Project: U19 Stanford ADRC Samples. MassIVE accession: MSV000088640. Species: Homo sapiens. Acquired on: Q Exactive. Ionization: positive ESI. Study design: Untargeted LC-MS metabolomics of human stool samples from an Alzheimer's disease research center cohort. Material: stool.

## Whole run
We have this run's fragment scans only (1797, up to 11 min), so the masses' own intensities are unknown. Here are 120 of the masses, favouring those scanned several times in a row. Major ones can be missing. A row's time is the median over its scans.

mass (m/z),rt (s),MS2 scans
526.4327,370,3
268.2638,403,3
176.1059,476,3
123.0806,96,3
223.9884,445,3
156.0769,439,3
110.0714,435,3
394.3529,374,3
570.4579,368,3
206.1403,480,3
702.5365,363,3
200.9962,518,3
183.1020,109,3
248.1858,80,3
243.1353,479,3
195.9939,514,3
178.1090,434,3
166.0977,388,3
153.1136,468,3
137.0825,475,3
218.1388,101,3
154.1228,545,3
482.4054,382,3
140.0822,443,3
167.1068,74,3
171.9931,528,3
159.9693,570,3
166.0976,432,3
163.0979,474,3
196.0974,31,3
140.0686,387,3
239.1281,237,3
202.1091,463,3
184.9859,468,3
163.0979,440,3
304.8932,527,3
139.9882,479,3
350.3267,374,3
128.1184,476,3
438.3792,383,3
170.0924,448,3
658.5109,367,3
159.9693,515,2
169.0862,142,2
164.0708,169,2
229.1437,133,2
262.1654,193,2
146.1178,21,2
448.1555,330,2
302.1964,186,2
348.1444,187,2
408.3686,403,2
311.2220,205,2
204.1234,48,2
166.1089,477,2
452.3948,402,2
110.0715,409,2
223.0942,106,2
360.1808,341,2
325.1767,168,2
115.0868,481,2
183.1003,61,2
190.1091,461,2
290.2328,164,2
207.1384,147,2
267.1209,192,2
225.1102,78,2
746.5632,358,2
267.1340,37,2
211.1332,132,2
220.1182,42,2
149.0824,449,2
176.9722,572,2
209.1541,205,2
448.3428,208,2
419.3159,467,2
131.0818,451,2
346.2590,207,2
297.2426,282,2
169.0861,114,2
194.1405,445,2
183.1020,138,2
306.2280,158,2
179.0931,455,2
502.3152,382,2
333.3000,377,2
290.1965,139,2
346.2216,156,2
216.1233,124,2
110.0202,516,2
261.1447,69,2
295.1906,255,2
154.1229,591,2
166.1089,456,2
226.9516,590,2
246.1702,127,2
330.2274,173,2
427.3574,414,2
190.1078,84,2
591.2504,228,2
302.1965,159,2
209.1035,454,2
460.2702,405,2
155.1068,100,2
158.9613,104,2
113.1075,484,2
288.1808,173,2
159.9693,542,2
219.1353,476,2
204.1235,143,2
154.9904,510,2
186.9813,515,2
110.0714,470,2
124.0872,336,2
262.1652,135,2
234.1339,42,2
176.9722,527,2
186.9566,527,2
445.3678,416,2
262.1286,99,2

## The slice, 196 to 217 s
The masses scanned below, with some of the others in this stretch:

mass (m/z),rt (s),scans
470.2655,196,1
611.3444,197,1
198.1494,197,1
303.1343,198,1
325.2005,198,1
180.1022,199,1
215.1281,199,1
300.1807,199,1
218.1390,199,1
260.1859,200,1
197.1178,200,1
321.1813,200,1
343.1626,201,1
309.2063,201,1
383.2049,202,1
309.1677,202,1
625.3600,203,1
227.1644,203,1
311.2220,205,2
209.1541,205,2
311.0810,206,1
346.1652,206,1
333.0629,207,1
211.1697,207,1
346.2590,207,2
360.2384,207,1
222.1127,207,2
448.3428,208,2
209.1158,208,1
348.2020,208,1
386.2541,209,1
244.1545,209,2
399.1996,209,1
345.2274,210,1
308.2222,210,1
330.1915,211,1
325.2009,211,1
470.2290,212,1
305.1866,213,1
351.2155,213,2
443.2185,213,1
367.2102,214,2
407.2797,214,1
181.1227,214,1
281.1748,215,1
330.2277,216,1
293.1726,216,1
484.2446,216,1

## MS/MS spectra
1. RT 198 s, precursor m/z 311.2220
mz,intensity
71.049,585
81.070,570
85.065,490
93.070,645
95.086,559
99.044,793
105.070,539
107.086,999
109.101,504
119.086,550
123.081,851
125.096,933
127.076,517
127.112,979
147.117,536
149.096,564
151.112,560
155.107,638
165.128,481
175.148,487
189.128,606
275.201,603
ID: Ion formula C18H31O4+; adduct and structure open.
Assigned peaks: 71.049 = C4H7O+ | 81.070 = C6H9+ | 85.065 = C5H9O+ | 93.070 = C7H9+ | 95.086 = C7H11+ | 99.044 = C5H7O2+ | 105.070 = C8H9+ | 107.086 = C8H11+ | 109.101 = C8H13+ | 119.086 = C9H11+ | 123.081 = C8H11O+ | 125.096 = C8H13O+ | 127.076 = C7H11O2+ | 127.112 = C8H15O+ | 147.117 = C11H15+ | 149.096 = C10H13O+ | 151.112 = C10H15O+ | 155.107 = C9H15O2+ | 165.128 = C11H17O+ | 175.148 = C13H19+ | 275.201 = C18H27O2+

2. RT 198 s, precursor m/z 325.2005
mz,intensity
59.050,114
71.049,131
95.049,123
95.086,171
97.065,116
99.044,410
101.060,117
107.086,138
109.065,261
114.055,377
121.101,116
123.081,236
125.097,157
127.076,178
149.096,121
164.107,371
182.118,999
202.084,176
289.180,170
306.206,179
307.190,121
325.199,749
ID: Mass differences fit H2O to 307.190, 2 H2O to 289.180. Fragments with one fitting formula: 164.107 C10H14NO+, 149.096 C10H13O+, 127.076 C7H11O2+, 125.097 C8H13O+, 123.081 C8H11O+, 121.101 C9H13+, 114.055 C5H8NO2+, 109.065 C7H9O+, 107.086 C8H11+, 101.060 C5H9O2+, 99.044 C5H7O2+, 97.065 C6H9O+, 95.086 C7H11+, 95.049 C6H7O+, 71.049 C4H7O+, 59.050 C3H7O+. No formula scored well. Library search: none.

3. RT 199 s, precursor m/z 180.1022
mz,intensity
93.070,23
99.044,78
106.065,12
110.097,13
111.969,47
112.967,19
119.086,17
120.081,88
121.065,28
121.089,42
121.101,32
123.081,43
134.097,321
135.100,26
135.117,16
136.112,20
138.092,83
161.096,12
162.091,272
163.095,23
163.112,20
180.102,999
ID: Ion formula C10H14NO2+; adduct and structure open. May be an in-source fragment.
Assigned peaks: 93.070 = C7H9+ | 99.044 = C5H7O2+ | 110.097 = C7H12N+ | 119.086 = C9H11+ | 120.081 = C8H10N+ | 121.065 = C8H9O+ | 121.089 = C8H11N+• | 121.101 = C9H13+ | 123.081 = C8H11O+ | 134.097 = C9H12N+ | 136.112 = C9H14N+ | 138.092 = C8H12NO+ | 162.091 = C10H12NO+ | 180.102 = C10H14NO2+ (precursor)

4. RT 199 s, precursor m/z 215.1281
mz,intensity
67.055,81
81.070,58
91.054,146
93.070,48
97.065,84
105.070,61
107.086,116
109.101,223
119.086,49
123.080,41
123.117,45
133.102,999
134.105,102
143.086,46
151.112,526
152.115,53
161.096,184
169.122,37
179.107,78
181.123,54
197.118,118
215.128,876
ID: A weak lead: FA 11:2;O2, C11H18O4, [M+H]+.
Assigned peaks: 67.055 = C5H7+ | 81.070 = C6H9+ | 91.054 = C7H7+ | 93.070 = C7H9+ | 97.065 = C6H9O+ | 105.070 = C8H9+ | 107.086 = C8H11+ | 109.101 = C8H13+ | 119.086 = C9H11+ | 123.080 = C8H11O+ | 123.117 = C9H15+ | 133.102 = C10H13+ | 143.086 = C11H11+ | 151.112 = C10H15O+ | 161.096 = C11H13O+ | 179.107 = C11H15O2+ | 197.118 = C11H17O3+ | 215.128 = C11H19O4+ (precursor)

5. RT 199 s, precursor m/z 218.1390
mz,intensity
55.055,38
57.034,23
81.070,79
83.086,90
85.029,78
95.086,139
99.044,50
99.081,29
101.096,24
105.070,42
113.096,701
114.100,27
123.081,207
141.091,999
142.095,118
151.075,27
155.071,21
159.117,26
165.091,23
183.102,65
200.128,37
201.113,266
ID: Ion formula C10H20NO4+; adduct and structure open.
Assigned peaks: 81.070 = C6H9+ | 83.086 = C6H11+ | 85.029 = C4H5O2+ | 95.086 = C7H11+ | 99.044 = C5H7O2+ | 105.070 = C8H9+ | 113.096 = C7H13O+ | 123.081 = C8H11O+ | 141.091 = C8H13O2+ | 183.102 = C10H15O3+ | 201.113 = C10H17O4+

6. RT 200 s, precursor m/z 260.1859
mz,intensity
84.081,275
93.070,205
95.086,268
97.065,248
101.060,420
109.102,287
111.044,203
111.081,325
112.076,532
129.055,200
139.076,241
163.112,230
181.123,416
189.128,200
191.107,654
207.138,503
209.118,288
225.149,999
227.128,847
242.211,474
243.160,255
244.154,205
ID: Ion formula C13H26NO4+; adduct and structure open.
Assigned peaks: 93.070 = C7H9+ | 95.086 = C7H11+ | 97.065 = C6H9O+ | 101.060 = C5H9O2+ | 109.102 = C8H13+ | 111.044 = C6H7O2+ | 111.081 = C7H11O+ | 129.055 = C6H9O3+ | 139.076 = C8H11O2+ | 163.112 = C11H15O+ | 181.123 = C11H17O2+ | 189.128 = C13H17O+ | 207.138 = C13H19O2+ | 225.149 = C13H21O3+ | 243.160 = C13H23O4+ | 244.154 = C12H22NO4+

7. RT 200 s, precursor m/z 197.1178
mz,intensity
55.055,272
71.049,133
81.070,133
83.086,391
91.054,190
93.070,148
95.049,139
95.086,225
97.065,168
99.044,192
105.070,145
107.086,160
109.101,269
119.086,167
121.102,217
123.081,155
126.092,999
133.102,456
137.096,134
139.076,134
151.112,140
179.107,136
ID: Elutes with scan 4, and the two masses fit one molecule, C11H18O4, as [M+H]+ there and [M+H-H2O]+ here. So this ion is probably C11H17O3+.
Assigned peaks: 55.055 = C4H7+ | 71.049 = C4H7O+ | 81.070 = C6H9+ | 83.086 = C6H11+ | 91.054 = C7H7+ | 93.070 = C7H9+ | 95.049 = C6H7O+ | 95.086 = C7H11+ | 97.065 = C6H9O+ | 99.044 = C5H7O2+ | 105.070 = C8H9+ | 107.086 = C8H11+ | 109.101 = C8H13+ | 119.086 = C9H11+ | 121.102 = C9H13+ | 123.081 = C8H11O+ | 133.102 = C10H13+ | 137.096 = C9H13O+ | 139.076 = C8H11O2+ | 151.112 = C10H15O+ | 179.107 = C11H15O2+

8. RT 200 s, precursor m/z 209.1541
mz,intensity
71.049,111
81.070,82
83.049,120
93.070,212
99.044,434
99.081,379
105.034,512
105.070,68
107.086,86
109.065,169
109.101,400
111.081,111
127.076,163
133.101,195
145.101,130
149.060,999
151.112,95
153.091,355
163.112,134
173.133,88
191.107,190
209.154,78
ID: Ion C13H21O2+, likely [M+H]+ of C13H20O2; structure open.
Assigned peaks: 71.049 = C4H7O+ | 81.070 = C6H9+ | 83.049 = C5H7O+ | 93.070 = C7H9+ | 99.044 = C5H7O2+ | 99.081 = C6H11O+ | 105.034 = C7H5O+ | 105.070 = C8H9+ | 107.086 = C8H11+ | 109.065 = C7H9O+ | 109.101 = C8H13+ | 111.081 = C7H11O+ | 127.076 = C7H11O2+ | 133.101 = C10H13+ | 145.101 = C11H13+ | 151.112 = C10H15O+ | 153.091 = C9H13O2+ | 163.112 = C11H15O+ | 173.133 = C13H17+ | 209.154 = C13H21O2+ (precursor)

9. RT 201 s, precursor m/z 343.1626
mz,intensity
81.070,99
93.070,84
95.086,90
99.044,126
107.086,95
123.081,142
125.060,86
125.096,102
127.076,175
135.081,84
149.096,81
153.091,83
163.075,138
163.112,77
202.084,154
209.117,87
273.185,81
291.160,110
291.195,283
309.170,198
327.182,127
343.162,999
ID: Best ion formula, uncertain: C17H24N2NaO4+.
Ranked candidates for C17H24N2O4 [M+Na]+: COC(=O)C(Cc1ccccc1)NC(=O)C(CC(C)C)NC=O 0.19 | not listed 0.81
Assigned peaks: 81.070 = C6H9+ | 93.070 = C7H9+ | 95.086 = C7H11+ | 99.044 = C5H7O2+ | 107.086 = C8H11+ | 123.081 = C8H11O+ | 125.060 = C7H9O2+ | 125.096 = C8H13O+ | 127.076 = C7H11O2+ | 135.081 = C9H11O+ | 149.096 = C10H13O+ | 153.091 = C9H13O2+ | 163.075 = C10H11O2+ | 163.112 = C11H15O+ | 202.084 = C10H13NNaO2+ | 209.117 = C12H17O3+ | 291.160 = C17H23O4+ | 343.162 = C17H24N2NaO4+ (precursor)

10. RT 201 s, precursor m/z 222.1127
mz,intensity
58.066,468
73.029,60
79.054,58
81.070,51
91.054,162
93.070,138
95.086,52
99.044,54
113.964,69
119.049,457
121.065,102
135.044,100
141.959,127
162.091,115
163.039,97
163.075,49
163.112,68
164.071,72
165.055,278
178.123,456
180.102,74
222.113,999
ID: Ion formula C12H16NO3+; adduct and structure open.
Assigned peaks: 58.066 = C3H8N+ | 73.029 = C3H5O2+ | 79.054 = C6H7+ | 81.070 = C6H9+ | 91.054 = C7H7+ | 93.070 = C7H9+ | 95.086 = C7H11+ | 99.044 = C5H7O2+ | 119.049 = C8H7O+ | 121.065 = C8H9O+ | 135.044 = C8H7O2+ | 162.091 = C10H12NO+ | 163.039 = C9H7O3+ | 163.075 = C10H11O2+ | 163.112 = C11H15O+ | 164.071 = C9H10NO2+ | 165.055 = C9H9O3+ | 178.123 = C11H16NO+ | 180.102 = C10H14NO2+ | 222.113 = C12H16NO3+ (precursor)

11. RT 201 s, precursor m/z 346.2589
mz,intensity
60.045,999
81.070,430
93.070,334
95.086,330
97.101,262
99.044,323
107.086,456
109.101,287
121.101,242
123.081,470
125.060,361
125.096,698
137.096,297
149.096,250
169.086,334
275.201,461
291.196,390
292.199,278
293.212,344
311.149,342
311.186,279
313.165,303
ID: Best ion formula, uncertain: C18H36NO5+.
Assigned peaks: 60.045 = C2H6NO+ | 81.070 = C6H9+ | 93.070 = C7H9+ | 95.086 = C7H11+ | 97.101 = C7H13+ | 99.044 = C5H7O2+ | 107.086 = C8H11+ | 109.101 = C8H13+ | 121.101 = C9H13+ | 123.081 = C8H11O+ | 125.060 = C7H9O2+ | 125.096 = C8H13O+ | 137.096 = C9H13O+ | 149.096 = C10H13O+ | 169.086 = C9H13O3+ | 275.201 = C18H27O2+ | 293.212 = C18H29O3+

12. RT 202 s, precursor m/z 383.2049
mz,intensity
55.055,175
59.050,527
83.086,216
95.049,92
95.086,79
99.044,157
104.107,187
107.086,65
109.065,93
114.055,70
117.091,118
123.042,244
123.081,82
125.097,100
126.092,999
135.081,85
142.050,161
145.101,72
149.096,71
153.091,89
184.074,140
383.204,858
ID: Best ion formula, uncertain: C18H32NaO7+. This spectrum alone may not be enough to confirm it.
Ranked candidates for C18H32O7 [M+Na]+: Tributyl citrate, CCCCOC(=O)CC(O)(CC(=O)OCCCC)C(=O)OCCCC 0.43 | not listed 0.57
Assigned peaks: 55.055 = C4H7+ | 59.050 = C3H7O+ | 83.086 = C6H11+ | 95.049 = C6H7O+ | 95.086 = C7H11+ | 99.044 = C5H7O2+ | 107.086 = C8H11+ | 109.065 = C7H9O+ | 117.091 = C6H13O2+ | 123.042 = C5H8NaO2+ | 123.081 = C8H11O+ | 125.097 = C8H13O+ | 135.081 = C9H11O+ | 145.101 = C11H13+ | 149.096 = C10H13O+ | 153.091 = C9H13O2+ | 383.204 = C18H32NaO7+ (precursor)

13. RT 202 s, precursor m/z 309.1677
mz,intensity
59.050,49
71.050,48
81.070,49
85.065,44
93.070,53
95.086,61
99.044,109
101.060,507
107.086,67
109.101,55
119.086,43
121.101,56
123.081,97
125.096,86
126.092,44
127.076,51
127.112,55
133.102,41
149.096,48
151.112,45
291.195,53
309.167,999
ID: Fragments with one fitting formula: 151.112 C10H15O+, 133.102 C10H13+, 127.112 C8H15O+, 127.076 C7H11O2+, 126.092 C7H12NO+, 125.096 C8H13O+, 123.081 C8H11O+, 121.101 C9H13+, 119.086 C9H11+, 109.101 C8H13+, 107.086 C8H11+, 101.060 C5H9O2+, 99.044 C5H7O2+, 95.086 C7H11+, 93.070 C7H9+, 85.065 C5H9O+, 81.070 C6H9+, 71.050 C4H7O+, 59.050 C3H7O+. Tentative formulas, best first: C15H26NaO5+, score 0.10. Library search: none.

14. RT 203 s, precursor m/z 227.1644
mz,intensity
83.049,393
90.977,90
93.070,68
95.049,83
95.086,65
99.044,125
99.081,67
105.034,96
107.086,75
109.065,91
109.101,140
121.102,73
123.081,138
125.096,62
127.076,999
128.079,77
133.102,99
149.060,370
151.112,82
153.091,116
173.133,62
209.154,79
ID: Ion C13H23O3+, likely [M+H]+ of C13H22O3; structure open.
Assigned peaks: 83.049 = C5H7O+ | 93.070 = C7H9+ | 95.049 = C6H7O+ | 95.086 = C7H11+ | 99.044 = C5H7O2+ | 99.081 = C6H11O+ | 105.034 = C7H5O+ | 107.086 = C8H11+ | 109.065 = C7H9O+ | 109.101 = C8H13+ | 121.102 = C9H13+ | 123.081 = C8H11O+ | 125.096 = C8H13O+ | 127.076 = C7H11O2+ | 133.102 = C10H13+ | 151.112 = C10H15O+ | 153.091 = C9H13O2+ | 173.133 = C13H17+ | 209.154 = C13H21O2+

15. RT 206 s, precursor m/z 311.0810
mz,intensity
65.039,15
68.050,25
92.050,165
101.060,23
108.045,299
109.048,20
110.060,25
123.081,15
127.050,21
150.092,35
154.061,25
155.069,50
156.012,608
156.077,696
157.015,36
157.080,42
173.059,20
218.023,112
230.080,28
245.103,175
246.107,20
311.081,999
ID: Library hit: Sulfadimethoxine; C12H14N4O4S; [M+H]+; COc1cc(NS(=O)(=O)c2ccc(N)cc2)nc(OC)n1. Could also be Sulfadoxine (COc1ncnc(NS(=O)(=O)c2ccc(N)cc2)c1OC). Belongs to Benzenoids > Benzene and substituted derivatives.
Assigned peaks: 65.039 = C5H5+ | 92.050 = C6H6N+ | 108.045 = C6H6NO+ | 110.060 = C6H8NO+ | 127.050 = C5H7N2O2+ | 154.061 = C6H8N3O2+ | 156.012 = C6H6NO2S+ | 156.077 = C6H10N3O2+ | 218.023 = C6H8N3O4S+ | 245.103 = C12H13N4O2+ | 311.081 = C12H15N4O4S+ (precursor)

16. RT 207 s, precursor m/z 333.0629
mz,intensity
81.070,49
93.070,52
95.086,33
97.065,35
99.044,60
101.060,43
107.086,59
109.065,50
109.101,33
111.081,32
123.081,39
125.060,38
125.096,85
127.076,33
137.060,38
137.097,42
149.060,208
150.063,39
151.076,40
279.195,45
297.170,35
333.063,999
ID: Appears at about the same time as scan 15, and the two masses fit one molecule, C12H14N4O4S, as [M+H]+ there and [M+Na]+ here. Tentatively Sulfadimethoxine, COc1cc(NS(=O)(=O)c2ccc(N)cc2)nc(OC)n1 (C12H14N4O4S, [M+Na]+). This ion alone may not settle the call.
Assigned peaks: 81.070 = C6H9+ | 93.070 = C7H9+ | 95.086 = C7H11+ | 97.065 = C6H9O+ | 99.044 = C5H7O2+ | 101.060 = C5H9O2+ | 107.086 = C8H11+ | 109.065 = C7H9O+ | 109.101 = C8H13+ | 111.081 = C7H11O+ | 123.081 = C8H11O+ | 125.060 = C7H9O2+ | 125.096 = C8H13O+ | 127.076 = C7H11O2+ | 137.060 = C8H9O2+ | 137.097 = C9H13O+ | 149.060 = C9H9O2+ | 151.076 = C9H11O2+ | 333.063 = C12H14N4NaO4S+ (precursor)

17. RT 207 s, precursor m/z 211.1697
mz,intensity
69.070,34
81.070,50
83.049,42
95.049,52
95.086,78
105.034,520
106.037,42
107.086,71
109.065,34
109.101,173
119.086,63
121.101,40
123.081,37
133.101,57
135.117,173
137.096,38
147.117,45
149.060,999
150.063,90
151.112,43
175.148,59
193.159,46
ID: Ion C13H23O2+, likely [M+H]+ of C13H22O2; structure open. Much of the strong signal is not assigned to this ion.

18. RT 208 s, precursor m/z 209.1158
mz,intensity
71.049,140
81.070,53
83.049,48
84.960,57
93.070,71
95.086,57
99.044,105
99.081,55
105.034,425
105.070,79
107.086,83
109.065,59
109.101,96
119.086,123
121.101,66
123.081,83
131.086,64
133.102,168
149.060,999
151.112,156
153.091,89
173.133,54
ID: Best ion formula, uncertain: C10H18NaO3+. This spectrum alone may not be enough to confirm it.

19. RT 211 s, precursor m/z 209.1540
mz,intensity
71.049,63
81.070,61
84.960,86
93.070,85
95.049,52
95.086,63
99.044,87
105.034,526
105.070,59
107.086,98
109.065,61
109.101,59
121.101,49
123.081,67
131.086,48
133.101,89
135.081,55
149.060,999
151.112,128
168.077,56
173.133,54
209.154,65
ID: Elutes with scan 14, and the two masses fit one molecule, C13H22O3, as [M+H]+ there and [M+H-H2O]+ here. The ion is then C13H21O2+.

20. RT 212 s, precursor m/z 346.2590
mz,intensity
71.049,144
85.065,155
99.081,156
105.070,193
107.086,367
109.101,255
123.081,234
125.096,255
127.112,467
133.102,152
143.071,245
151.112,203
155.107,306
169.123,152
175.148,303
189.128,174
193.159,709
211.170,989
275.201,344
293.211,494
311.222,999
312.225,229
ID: Ion C18H36NO5+, likely [M+NH4]+ of C18H32O5; structure open.
Assigned peaks: 71.049 = C4H7O+ | 85.065 = C5H9O+ | 99.081 = C6H11O+ | 105.070 = C8H9+ | 107.086 = C8H11+ | 109.101 = C8H13+ | 123.081 = C8H11O+ | 125.096 = C8H13O+ | 127.112 = C8H15O+ | 133.102 = C10H13+ | 143.071 = C7H11O3+ | 151.112 = C10H15O+ | 155.107 = C9H15O2+ | 169.123 = C10H17O2+ | 175.148 = C13H19+ | 189.128 = C13H17O+ | 211.170 = C13H23O2+ | 275.201 = C18H27O2+ | 293.211 = C18H29O3+ | 311.222 = C18H31O4+

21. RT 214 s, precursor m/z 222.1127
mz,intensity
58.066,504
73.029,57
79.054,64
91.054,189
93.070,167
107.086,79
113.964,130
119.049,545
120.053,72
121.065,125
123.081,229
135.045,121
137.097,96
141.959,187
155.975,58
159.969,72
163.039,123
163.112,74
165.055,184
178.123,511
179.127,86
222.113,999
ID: Ion formula C12H16NO3+; adduct and structure open.
Assigned peaks: 58.066 = C3H8N+ | 73.029 = C3H5O2+ | 79.054 = C6H7+ | 91.054 = C7H7+ | 93.070 = C7H9+ | 107.086 = C8H11+ | 119.049 = C8H7O+ | 121.065 = C8H9O+ | 123.081 = C8H11O+ | 135.045 = C8H7O2+ | 137.097 = C9H13O+ | 163.039 = C9H7O3+ | 163.112 = C11H15O+ | 165.055 = C9H9O3+ | 178.123 = C11H16NO+ | 222.113 = C12H16NO3+ (precursor)

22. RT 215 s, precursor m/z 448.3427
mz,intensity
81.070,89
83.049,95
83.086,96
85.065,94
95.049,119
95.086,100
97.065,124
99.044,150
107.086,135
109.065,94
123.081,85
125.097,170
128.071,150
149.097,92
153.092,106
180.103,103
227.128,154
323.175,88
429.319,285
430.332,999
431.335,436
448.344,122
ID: Ion formula C27H46NO4+; adduct and structure open.
Assigned peaks: 81.070 = C6H9+ | 83.049 = C5H7O+ | 83.086 = C6H11+ | 85.065 = C5H9O+ | 95.049 = C6H7O+ | 95.086 = C7H11+ | 97.065 = C6H9O+ | 99.044 = C5H7O2+ | 107.086 = C8H11+ | 109.065 = C7H9O+ | 123.081 = C8H11O+ | 125.097 = C8H13O+ | 128.071 = C6H10NO2+ | 149.097 = C10H13O+ | 153.092 = C9H13O2+ | 180.103 = C10H14NO2+ | 227.128 = C12H19O4+ | 430.332 = C27H44NO3+ | 448.344 = C27H46NO4+ (precursor)

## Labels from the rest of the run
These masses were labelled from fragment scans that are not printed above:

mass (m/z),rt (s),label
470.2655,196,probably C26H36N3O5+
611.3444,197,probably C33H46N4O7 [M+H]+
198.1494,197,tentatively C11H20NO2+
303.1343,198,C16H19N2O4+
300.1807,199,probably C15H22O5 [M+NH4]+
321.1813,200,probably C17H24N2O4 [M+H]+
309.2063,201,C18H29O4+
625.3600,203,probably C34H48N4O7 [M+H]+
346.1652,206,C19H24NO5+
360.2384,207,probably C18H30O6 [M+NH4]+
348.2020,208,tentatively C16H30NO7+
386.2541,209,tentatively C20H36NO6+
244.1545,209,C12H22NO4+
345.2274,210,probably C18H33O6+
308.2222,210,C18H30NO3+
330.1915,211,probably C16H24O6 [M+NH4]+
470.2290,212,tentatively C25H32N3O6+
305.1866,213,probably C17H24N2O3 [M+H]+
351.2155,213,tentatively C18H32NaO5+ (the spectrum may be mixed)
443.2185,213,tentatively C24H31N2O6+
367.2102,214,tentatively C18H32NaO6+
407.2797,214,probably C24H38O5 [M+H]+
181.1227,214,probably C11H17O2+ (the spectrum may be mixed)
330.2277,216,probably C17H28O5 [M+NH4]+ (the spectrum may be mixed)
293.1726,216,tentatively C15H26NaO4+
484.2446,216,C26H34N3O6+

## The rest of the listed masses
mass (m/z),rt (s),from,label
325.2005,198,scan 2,unknown
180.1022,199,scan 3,C10H14NO2+
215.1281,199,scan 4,"tentatively FA 11:2;O2, C11H18O4 [M+H]+"
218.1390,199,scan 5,C10H20NO4+
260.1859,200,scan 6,C13H26NO4+
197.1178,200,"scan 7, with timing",probably [M+H-H2O]+ of the molecule that gives 215.1281 (tentatively FA 11:2;O2)
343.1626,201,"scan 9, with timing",probably [M+Na]+ of the molecule that gives 321.1813 (C17H24N2O4)
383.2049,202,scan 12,tentatively C18H32NaO7+
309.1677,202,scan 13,unknown
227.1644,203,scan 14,probably C13H22O3 [M+H]+
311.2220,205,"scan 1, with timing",probably [M+H-H2O]+ of the molecule that gives 346.2590 (C18H32O5)
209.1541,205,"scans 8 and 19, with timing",probably [M+H-H2O]+ of the molecule that gives 227.1644 (C13H22O3)
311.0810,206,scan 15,"putatively Sulfadimethoxine or an isomer, C12H14N4O4S [M+H]+, often an added standard"
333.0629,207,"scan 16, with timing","probably [M+Na]+ of the molecule that gives 311.0810 (putatively Sulfadimethoxine or an isomer), often an added standard"
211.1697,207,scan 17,probably C13H22O2 [M+H]+ (the spectrum may be mixed)
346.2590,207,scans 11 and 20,probably C18H32O5 [M+NH4]+
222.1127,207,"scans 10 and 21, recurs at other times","C12H16NO3+ (perhaps background, or a peak's tail)"
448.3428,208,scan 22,C27H46NO4+
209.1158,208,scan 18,tentatively C10H18NaO3+
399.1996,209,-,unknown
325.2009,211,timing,probably [M+H-H2O]+ of the molecule that gives 360.2384 (C18H30O6)
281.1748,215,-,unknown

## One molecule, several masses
- At 199 s, 2 masses probably come from one molecule, tentatively FA 11:2;O2 (C11H18O4): 215.1281 [M+H]+ and 197.1178 [M+H-H2O]+.
- At 200 s, 2 masses probably come from one molecule, C17H24N2O4: 321.1813 [M+H]+ and 343.1626 [M+Na]+.
- At 203 s, 2 masses probably come from one molecule, C13H22O3: 227.1644 [M+H]+ and 209.1541 [M+H-H2O]+.
- At 206 s, 2 masses probably come from one molecule, putatively Sulfadimethoxine or an isomer (C12H14N4O4S), often an added standard: 311.0810 [M+H]+ and 333.0629 [M+Na]+.
- At 207 s, 2 masses probably come from one molecule, C18H32O5: 346.2590 [M+NH4]+ and 311.2220 [M+H-H2O]+.
- At 207 s, 2 masses probably come from one molecule, C18H30O6: 360.2384 [M+NH4]+ and 325.2009 [M+H-H2O]+.